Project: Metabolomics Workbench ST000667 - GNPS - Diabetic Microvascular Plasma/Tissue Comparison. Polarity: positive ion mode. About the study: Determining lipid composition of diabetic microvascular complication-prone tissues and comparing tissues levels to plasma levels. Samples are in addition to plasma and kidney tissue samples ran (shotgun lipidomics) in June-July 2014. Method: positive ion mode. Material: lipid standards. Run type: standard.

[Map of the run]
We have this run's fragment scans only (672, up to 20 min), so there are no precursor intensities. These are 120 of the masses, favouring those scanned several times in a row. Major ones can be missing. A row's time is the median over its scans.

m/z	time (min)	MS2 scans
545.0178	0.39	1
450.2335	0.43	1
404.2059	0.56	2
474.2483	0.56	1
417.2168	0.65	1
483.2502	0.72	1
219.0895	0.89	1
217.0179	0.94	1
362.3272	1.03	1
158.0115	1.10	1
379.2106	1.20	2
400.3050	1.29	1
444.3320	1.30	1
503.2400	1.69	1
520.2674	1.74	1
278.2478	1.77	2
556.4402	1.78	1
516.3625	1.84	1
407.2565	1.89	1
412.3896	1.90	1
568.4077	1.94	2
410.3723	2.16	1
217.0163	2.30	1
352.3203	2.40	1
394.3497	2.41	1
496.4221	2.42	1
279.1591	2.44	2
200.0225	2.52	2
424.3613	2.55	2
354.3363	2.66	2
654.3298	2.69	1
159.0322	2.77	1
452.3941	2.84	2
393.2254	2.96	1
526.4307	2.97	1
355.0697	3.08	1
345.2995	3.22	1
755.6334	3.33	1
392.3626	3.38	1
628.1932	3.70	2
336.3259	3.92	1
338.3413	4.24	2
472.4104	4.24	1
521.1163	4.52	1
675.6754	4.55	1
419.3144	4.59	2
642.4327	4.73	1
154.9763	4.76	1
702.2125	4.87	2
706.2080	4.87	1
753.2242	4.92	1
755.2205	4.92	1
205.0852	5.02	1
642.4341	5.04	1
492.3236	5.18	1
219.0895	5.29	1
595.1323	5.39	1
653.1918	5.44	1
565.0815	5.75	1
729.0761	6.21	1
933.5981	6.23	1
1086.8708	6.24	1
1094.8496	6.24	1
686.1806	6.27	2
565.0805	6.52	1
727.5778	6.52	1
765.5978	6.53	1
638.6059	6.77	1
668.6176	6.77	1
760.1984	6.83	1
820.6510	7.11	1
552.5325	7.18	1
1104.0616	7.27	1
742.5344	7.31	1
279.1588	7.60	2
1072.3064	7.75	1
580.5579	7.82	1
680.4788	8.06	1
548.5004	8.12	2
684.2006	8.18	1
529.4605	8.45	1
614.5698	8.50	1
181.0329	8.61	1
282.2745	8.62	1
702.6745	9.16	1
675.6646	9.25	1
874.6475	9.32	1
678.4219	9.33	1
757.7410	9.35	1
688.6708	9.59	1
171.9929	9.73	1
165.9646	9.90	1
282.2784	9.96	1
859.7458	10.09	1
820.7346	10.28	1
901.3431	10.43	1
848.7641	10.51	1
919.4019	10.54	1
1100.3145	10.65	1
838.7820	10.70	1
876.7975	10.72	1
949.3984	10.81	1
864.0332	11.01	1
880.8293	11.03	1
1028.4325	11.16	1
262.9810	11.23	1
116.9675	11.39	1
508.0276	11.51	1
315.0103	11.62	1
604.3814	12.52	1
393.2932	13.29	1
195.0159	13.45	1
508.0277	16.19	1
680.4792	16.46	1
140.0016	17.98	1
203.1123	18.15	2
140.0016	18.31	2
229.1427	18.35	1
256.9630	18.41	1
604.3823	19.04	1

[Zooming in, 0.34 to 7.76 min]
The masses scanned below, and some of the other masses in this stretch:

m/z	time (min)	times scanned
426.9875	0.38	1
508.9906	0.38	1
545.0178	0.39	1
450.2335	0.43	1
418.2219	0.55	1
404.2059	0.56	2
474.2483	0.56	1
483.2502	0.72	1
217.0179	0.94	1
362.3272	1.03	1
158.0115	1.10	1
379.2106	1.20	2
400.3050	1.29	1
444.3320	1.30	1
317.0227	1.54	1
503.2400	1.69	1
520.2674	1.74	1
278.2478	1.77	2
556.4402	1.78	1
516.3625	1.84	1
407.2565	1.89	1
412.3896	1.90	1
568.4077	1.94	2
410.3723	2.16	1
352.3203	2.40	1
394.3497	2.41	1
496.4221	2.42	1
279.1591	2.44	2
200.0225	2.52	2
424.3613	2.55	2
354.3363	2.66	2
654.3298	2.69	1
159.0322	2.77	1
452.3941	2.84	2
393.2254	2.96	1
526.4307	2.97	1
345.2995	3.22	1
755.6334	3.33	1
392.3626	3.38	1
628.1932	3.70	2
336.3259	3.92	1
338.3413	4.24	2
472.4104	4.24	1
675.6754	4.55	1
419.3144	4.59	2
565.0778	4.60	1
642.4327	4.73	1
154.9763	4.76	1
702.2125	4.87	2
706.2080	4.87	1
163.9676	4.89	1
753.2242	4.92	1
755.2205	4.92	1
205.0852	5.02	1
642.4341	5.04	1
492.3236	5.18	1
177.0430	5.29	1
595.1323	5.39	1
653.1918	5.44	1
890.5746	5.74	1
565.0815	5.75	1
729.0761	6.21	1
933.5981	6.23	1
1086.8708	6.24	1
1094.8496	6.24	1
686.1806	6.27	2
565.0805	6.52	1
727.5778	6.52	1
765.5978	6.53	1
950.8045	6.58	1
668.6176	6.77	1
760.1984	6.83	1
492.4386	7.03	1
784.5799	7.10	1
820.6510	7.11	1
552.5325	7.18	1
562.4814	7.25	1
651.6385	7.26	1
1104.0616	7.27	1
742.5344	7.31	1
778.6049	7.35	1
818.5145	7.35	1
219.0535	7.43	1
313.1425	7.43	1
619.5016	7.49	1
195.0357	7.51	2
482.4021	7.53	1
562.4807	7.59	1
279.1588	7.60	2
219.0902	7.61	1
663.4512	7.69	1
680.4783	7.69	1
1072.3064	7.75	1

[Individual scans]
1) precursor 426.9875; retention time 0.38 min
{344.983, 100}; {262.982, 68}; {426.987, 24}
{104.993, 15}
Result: Reads as inorganic or metal-containing ion.

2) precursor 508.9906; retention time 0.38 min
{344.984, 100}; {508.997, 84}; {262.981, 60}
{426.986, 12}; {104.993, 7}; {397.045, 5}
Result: Reads as inorganic or metal-containing ion.

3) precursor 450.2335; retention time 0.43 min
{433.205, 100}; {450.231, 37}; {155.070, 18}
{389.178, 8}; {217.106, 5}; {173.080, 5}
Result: [M+NH4]+ of C20H32O10, probably 1,4,7,14,17,20-hexaoxacyclohexacosane-8,13,21,26-tetrone, O=C1CCCCC(=O)OCCOCCOC(=O)CCCCC(=O)OCCOCCO1. Likely class: Carboxylic acids and derivatives.
Peaks: 155.070 C8H11O3+; 173.080 C8H13O4+; 217.106 C10H17O5+; 389.178 C18H29O9+ (C2H7NO lost); 433.205 C20H33O10+ (NH3 lost); 450.231 precursor
Structure candidates for C20H32O10 [M+NH4]+, most likely first: 1,4,7,14,17,20-hexaoxacyclohexacosane-8,13,21,26-tetrone, O=C1CCCCC(=O)OCCOCCOC(=O)CCCCC(=O)OCCOCCO1 0.74; none of these 0.26

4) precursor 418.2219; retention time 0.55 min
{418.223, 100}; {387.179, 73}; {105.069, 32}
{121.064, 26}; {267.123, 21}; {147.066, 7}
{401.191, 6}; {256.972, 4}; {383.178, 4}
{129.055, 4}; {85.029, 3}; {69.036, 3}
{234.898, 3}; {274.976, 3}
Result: Neutral losses: CH5N to 387.179. Tentative formulas, best first: C23H32NO6+, score 0.35. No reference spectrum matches. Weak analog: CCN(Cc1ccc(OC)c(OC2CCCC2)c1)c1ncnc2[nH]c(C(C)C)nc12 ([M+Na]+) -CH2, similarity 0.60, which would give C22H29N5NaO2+.

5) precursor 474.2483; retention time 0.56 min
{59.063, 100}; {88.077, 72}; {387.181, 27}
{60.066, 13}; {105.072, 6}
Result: Ion formula probably C27H32N5O3+.

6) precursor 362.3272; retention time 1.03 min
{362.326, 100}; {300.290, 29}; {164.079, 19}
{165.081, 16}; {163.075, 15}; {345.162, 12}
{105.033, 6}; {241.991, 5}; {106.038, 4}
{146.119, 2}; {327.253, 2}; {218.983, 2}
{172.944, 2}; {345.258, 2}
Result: Likely CCCCCCCCCCCCN(CCOCCO)CCOCCO or a close isomer (C20H43NO4, [M+H]+).

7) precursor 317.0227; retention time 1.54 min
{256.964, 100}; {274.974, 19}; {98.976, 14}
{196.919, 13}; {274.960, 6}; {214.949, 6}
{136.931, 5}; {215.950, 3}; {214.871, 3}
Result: Reads as inorganic or metal-containing ion.

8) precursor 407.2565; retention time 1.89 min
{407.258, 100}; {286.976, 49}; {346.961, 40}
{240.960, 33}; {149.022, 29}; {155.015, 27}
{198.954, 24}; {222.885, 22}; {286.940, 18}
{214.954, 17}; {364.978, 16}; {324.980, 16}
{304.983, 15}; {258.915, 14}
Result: Formula: undetermined. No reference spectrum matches.

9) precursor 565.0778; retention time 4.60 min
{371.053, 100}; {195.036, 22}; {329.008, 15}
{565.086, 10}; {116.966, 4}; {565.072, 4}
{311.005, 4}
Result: Tentative formulas, best first: C16H27N2O16P2+, score 0.13. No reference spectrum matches.

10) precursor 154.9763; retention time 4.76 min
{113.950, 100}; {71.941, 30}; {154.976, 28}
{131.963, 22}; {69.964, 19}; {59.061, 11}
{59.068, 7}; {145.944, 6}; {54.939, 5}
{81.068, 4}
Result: Reads as inorganic or metal-containing ion.

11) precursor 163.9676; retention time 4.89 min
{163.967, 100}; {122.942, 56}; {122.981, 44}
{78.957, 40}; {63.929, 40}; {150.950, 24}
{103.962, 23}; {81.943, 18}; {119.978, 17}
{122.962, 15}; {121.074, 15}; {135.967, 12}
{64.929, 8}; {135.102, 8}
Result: Reads as inorganic or metal-containing ion.

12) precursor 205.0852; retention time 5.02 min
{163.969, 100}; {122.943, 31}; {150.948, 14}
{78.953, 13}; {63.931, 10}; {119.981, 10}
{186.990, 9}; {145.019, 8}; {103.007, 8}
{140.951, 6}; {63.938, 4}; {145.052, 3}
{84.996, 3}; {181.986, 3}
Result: Reads as inorganic or metal-containing ion.

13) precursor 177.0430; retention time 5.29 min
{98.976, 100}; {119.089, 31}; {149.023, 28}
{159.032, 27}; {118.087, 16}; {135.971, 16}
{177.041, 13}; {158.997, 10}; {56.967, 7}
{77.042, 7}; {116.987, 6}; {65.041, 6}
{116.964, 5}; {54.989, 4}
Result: Reads as metal adduct ion.

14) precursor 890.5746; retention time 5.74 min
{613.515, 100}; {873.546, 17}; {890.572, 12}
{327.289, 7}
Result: Likely formula C46H81O13P ([M+NH4]+, ion C46H85NO13P+). Likely class: Glycerophospholipids.
Peaks: 327.289 C20H39O3+; 873.546 C46H82O13P+ (NH3 lost); 890.572 precursor

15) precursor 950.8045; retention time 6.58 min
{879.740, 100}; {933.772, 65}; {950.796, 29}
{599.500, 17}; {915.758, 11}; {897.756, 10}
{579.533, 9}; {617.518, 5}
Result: Ion formula probably C57H108NO9+.
Peaks: 579.533 C37H71O4+; 617.518 C39H69O5+; 879.740 C57H99O6+; 897.756 C57H101O7+ (2 H2O + NH3 lost); 915.758 C57H103O8+ (H2O + NH3 lost); 933.772 C57H105O9+ (NH3 lost); 950.796 precursor

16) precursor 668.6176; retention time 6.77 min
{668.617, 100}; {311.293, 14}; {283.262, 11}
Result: Ion formula probably C41H82NO5+.
Peaks: 283.262 C18H35O2+; 311.293 C20H39O2+; 668.617 precursor

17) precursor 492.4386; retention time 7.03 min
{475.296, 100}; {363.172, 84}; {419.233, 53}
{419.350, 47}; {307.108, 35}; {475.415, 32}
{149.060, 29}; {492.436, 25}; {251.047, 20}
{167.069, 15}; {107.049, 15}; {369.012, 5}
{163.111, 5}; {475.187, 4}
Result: Ion formula C31H58NO3+; adduct and structure open. Much of the strong signal is not assigned to this ion.

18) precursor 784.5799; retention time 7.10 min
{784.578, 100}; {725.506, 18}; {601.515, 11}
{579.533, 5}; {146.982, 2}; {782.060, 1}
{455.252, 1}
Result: Ion formula probably C42H84NNaO8P+. Likely class: Glycerophospholipids.
Peaks: 146.982 C2H5NaO4P+; 725.506 C39H75NaO8P+ (C3H9N lost); 784.578 precursor

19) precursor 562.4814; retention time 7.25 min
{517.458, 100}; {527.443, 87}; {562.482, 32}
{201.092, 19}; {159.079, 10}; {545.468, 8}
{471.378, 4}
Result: Ion formula probably C35H64NO4+. A better scan would help confirm this.
Peaks: 159.079 C11H11O+; 201.092 C13H13O2+; 517.458 C34H61O3+ (CH3NO lost); 527.443 C35H59O3+ (H2O + NH3 lost); 562.482 precursor
Structure candidates for C35H60O4 [M+NH4]+, most likely first: CC(C)CCCC1(C)C(CCC(C)C)CC2(CCC(C)C)C(=O)C1(C(=O)C(C)C)C(=O)C(CCC(C)C)=C2O 0.11; none of these 0.89

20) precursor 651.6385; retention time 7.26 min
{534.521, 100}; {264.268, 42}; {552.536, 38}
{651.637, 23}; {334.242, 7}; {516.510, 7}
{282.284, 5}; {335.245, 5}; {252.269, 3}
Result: [M+NH4]+ of Cer 41:2;O2, C41H79NO3.
Peaks: 264.268 C18H34N+; 534.521 C35H68NO2+; 552.536 C35H70NO3+ (C6H13N lost); 651.637 precursor

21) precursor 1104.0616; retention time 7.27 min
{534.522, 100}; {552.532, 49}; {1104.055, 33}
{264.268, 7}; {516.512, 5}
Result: Ion formula probably C70H139N2O6+. Much of the strong signal is not assigned to this ion.

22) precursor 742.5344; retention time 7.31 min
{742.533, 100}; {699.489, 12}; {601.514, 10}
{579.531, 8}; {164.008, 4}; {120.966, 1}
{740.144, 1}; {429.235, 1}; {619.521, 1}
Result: A weak lead: PE 34:0, C39H78NO8P, [M+Na]+.
Peaks: 164.008 C2H8NNaO4P+; 429.235 C20H39NaO6P+; 601.514 C37H70NaO4+; 619.521 C37H73NaO3P+; 699.489 C37H73NaO8P+ (C2H5N lost); 742.533 precursor

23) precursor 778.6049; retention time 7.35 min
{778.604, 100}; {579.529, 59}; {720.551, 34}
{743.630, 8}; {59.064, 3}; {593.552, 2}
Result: Ion formula probably C44H86NNaO6P+. This ion alone may not settle the call.

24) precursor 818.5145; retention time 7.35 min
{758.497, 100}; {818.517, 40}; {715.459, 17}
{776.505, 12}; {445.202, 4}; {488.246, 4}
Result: Neutral losses: C2H2O to 776.505, C2H4O2 to 758.497. Formula: undetermined. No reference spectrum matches.

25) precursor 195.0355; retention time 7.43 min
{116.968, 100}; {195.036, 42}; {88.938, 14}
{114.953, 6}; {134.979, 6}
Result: Reads as inorganic or metal-containing ion.

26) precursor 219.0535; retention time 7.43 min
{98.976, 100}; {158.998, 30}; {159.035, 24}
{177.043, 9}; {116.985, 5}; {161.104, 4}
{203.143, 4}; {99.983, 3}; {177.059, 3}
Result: Reads as metal adduct ion.

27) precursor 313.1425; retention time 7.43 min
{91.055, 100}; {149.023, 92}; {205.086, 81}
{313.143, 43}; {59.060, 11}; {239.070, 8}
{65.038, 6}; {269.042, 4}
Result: Likely Benzyl butyl phthalate, CCCCOC(=O)c1ccccc1C(=O)OCc1ccccc1 or a close isomer (C19H20O4, [M+H]+).
Peaks: 65.038 C5H5+; 91.055 C7H7+; 149.023 C8H5O3+; 205.086 C12H13O3+; 239.070 C15H11O3+ (C4H10O lost); 313.143 precursor
Structure candidates for C19H20O4 [M+H]+, most likely first: Benzyl butyl phthalate, CCCCOC(=O)c1ccccc1C(=O)OCc1ccccc1 0.45; none of these 0.55

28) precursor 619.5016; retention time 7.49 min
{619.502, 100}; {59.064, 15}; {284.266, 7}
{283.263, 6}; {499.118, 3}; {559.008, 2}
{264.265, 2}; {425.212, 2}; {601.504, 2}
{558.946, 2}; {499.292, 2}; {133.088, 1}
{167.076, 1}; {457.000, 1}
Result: Ion formula probably C37H67N2O5+. This ion alone may not settle the call.

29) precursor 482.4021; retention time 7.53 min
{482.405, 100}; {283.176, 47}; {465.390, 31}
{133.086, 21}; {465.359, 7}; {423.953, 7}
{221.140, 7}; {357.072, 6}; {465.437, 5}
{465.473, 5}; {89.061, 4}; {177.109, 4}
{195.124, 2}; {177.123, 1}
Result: Ion formula probably C25H56NO7+. This spectrum alone may not be enough to confirm it.
Peaks: 283.176 C12H27O7+; 482.405 precursor
Structure candidates for C25H52O7 [M+NH4]+, most likely first: CCCCCCCCCCCCCOCCOCCOCCOCCOCCOCCO 0.16; CCCCCCCCCCCC(C)OCCOCCOCCOCCOCCOCCO (in silico) 0.06; none of these 0.78

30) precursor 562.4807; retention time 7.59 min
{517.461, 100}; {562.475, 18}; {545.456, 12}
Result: Ion formula probably C35H64NO4+. A better scan would help confirm this.
Peaks: 517.461 C34H61O3+ (CH3NO lost); 545.456 C35H61O4+ (NH3 lost)

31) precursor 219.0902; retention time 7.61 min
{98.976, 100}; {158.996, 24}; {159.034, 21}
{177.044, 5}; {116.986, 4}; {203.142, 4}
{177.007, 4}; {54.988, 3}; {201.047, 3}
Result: Reads as metal adduct ion.

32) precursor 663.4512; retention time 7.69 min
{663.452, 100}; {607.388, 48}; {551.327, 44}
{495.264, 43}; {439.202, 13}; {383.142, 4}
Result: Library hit: Tris(2,4-di-tert-butylphenyl)phosphate; C42H63O4P; [M+H]+; CC(C)(C)c1ccc(OP(=O)(Oc2ccc(C(C)(C)C)cc2C(C)(C)C)Oc2ccc(C(C)(C)C)cc2C(C)(C)C)c(C(C)(C)C)c1. Belongs to Organic acids and derivatives > Organic phosphoric acids and derivatives.
Peaks: 383.142 C22H24O4P+; 439.202 C26H32O4P+; 495.264 C30H40O4P+; 551.327 C34H48O4P+; 607.388 C38H56O4P+ (C4H8 lost); 663.452 precursor

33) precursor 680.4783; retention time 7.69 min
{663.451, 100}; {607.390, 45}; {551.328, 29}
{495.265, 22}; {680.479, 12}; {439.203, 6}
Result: Comes out with scan 32, and the two masses fit one molecule, C42H63O4P, as [M+H]+ there and [M+NH4]+ here. Likely Tris(2,4-di-tert-butylphenyl)phosphate, CC(C)(C)c1ccc(OP(=O)(Oc2ccc(C(C)(C)C)cc2C(C)(C)C)Oc2ccc(C(C)(C)C)cc2C(C)(C)C)c(C(C)(C)C)c1 or a close isomer (C42H63O4P, [M+NH4]+).
Peaks: 439.203 C26H32O4P+; 495.265 C30H40O4P+; 551.328 C34H48O4P+; 607.390 C38H56O4P+ (C4H11N lost); 663.451 C42H64O4P+ (NH3 lost); 680.479 precursor
Structure candidates for C42H63O4P [M+NH4]+, most likely first: Tris(2,4-di-tert-butylphenyl)phosphate, CC(C)(C)c1ccc(OP(=O)(Oc2ccc(C(C)(C)C)cc2C(C)(C)C)Oc2ccc(C(C)(C)C)cc2C(C)(C)C)c(C(C)(C)C)c1 0.36; tris(3,5-ditert-butylphenyl) phosphate, CC(C)(C)c1cc(OP(=O)(Oc2cc(C(C)(C)C)cc(C(C)(C)C)c2)Oc2cc(C(C)(C)C)cc(C(C)(C)C)c2)cc(C(C)(C)C)c1 0.04; none of these 0.60

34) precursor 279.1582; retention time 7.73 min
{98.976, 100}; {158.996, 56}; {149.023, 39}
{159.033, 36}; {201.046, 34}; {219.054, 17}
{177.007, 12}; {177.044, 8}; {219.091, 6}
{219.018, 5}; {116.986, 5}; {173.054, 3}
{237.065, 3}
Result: Probably not a sample metabolite as such: calcium adduct ion, CaC10H27N2O4+.

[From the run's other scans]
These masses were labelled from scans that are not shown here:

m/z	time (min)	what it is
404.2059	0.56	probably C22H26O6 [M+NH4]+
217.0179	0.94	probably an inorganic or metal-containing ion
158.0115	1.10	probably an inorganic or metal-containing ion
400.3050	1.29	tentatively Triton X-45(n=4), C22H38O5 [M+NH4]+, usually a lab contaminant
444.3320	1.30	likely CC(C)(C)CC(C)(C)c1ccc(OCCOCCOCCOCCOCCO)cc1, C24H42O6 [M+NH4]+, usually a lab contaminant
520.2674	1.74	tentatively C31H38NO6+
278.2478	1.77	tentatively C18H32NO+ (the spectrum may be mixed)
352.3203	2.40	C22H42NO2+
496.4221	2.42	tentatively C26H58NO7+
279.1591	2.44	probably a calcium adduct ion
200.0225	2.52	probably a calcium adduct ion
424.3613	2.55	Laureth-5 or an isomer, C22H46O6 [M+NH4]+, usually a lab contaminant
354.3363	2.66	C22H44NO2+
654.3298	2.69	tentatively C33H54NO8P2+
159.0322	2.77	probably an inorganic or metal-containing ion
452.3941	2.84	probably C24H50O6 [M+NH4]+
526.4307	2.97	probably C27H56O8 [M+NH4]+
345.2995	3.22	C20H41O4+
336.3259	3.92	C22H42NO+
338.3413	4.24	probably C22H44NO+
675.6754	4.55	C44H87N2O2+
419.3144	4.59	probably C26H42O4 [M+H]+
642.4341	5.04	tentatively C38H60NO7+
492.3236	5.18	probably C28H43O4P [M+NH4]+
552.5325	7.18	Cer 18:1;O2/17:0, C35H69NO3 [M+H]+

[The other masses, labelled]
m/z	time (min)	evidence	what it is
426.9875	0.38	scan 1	probably an inorganic or metal-containing ion
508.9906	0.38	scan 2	probably an inorganic or metal-containing ion
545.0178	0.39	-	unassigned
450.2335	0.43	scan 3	likely 1,4,7,14,17,20-hexaoxacyclohexacosane-8,13,21,26-tetrone, C20H32O10 [M+NH4]+, usually a lab contaminant
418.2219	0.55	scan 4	unassigned
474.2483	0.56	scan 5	tentatively C27H32N5O3+
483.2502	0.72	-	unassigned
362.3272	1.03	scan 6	likely CCCCCCCCCCCCN(CCOCCO)CCOCCO or an isomer, C20H43NO4 [M+H]+, usually a lab contaminant
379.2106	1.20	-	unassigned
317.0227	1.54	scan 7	probably an inorganic or metal-containing ion
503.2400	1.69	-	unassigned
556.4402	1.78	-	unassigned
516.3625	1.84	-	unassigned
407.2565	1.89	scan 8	unassigned
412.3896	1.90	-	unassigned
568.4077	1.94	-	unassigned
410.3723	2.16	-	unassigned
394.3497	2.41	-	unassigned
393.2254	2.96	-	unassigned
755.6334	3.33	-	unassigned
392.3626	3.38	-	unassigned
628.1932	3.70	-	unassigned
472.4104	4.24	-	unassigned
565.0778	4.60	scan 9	unassigned
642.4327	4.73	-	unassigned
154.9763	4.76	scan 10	probably an inorganic or metal-containing ion
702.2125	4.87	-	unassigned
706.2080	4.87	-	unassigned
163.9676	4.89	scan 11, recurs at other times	probably an inorganic or metal-containing ion (perhaps background, or a peak's tail)
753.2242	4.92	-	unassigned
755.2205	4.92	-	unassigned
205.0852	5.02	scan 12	probably an inorganic or metal-containing ion
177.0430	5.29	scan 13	probably a metal adduct ion
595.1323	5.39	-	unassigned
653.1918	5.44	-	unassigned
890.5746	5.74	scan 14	probably C46H81O13P [M+NH4]+
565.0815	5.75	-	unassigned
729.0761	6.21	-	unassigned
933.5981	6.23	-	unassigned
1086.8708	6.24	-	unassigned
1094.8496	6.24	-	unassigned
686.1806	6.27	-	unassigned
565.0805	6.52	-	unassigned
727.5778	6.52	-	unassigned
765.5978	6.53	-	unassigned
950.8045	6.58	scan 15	tentatively C57H108NO9+
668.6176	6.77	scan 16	tentatively C41H82NO5+
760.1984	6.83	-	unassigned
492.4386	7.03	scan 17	probably C31H58NO3+ (the spectrum may be mixed)
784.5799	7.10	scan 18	tentatively C42H84NNaO8P+
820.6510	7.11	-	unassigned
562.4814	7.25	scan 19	tentatively C35H64NO4+
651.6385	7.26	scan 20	Cer 41:2;O2, C41H79NO3 [M+NH4]+
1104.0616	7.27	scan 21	tentatively C70H139N2O6+ (the spectrum may be mixed)
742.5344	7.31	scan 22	tentatively PE 34:0, C39H78NO8P [M+Na]+
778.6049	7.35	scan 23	tentatively C44H86NNaO6P+
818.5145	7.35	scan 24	unassigned
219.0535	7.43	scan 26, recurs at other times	probably a metal adduct ion (perhaps background, or a peak's tail)
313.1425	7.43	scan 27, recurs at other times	likely Benzyl butyl phthalate or an isomer, C19H20O4 [M+H]+, usually a lab contaminant (perhaps background, or a peak's tail)
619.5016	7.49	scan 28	tentatively C37H67N2O5+
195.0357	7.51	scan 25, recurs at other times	probably an inorganic or metal-containing ion (perhaps background, or a peak's tail)
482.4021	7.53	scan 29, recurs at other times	tentatively C25H56NO7+ (perhaps background, or a peak's tail)
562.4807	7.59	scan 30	tentatively C35H64NO4+
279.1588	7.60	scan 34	probably a calcium adduct ion
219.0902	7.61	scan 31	probably a metal adduct ion
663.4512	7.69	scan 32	putatively Tris(2,4-di-tert-butylphenyl)phosphate, C42H63O4P [M+H]+, usually a lab contaminant
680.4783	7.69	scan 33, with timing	probably [M+NH4]+ of the molecule that gives 663.4512 (putatively Tris(2,4-di-tert-butylphenyl)phosphate), usually a lab contaminant
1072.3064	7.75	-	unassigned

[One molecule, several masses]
- At 7.69 min, 2 masses probably come from one molecule, putatively Tris(2,4-di-tert-butylphenyl)phosphate (C42H63O4P), usually a lab contaminant: 663.4512 [M+H]+ and 680.4783 [M+NH4]+.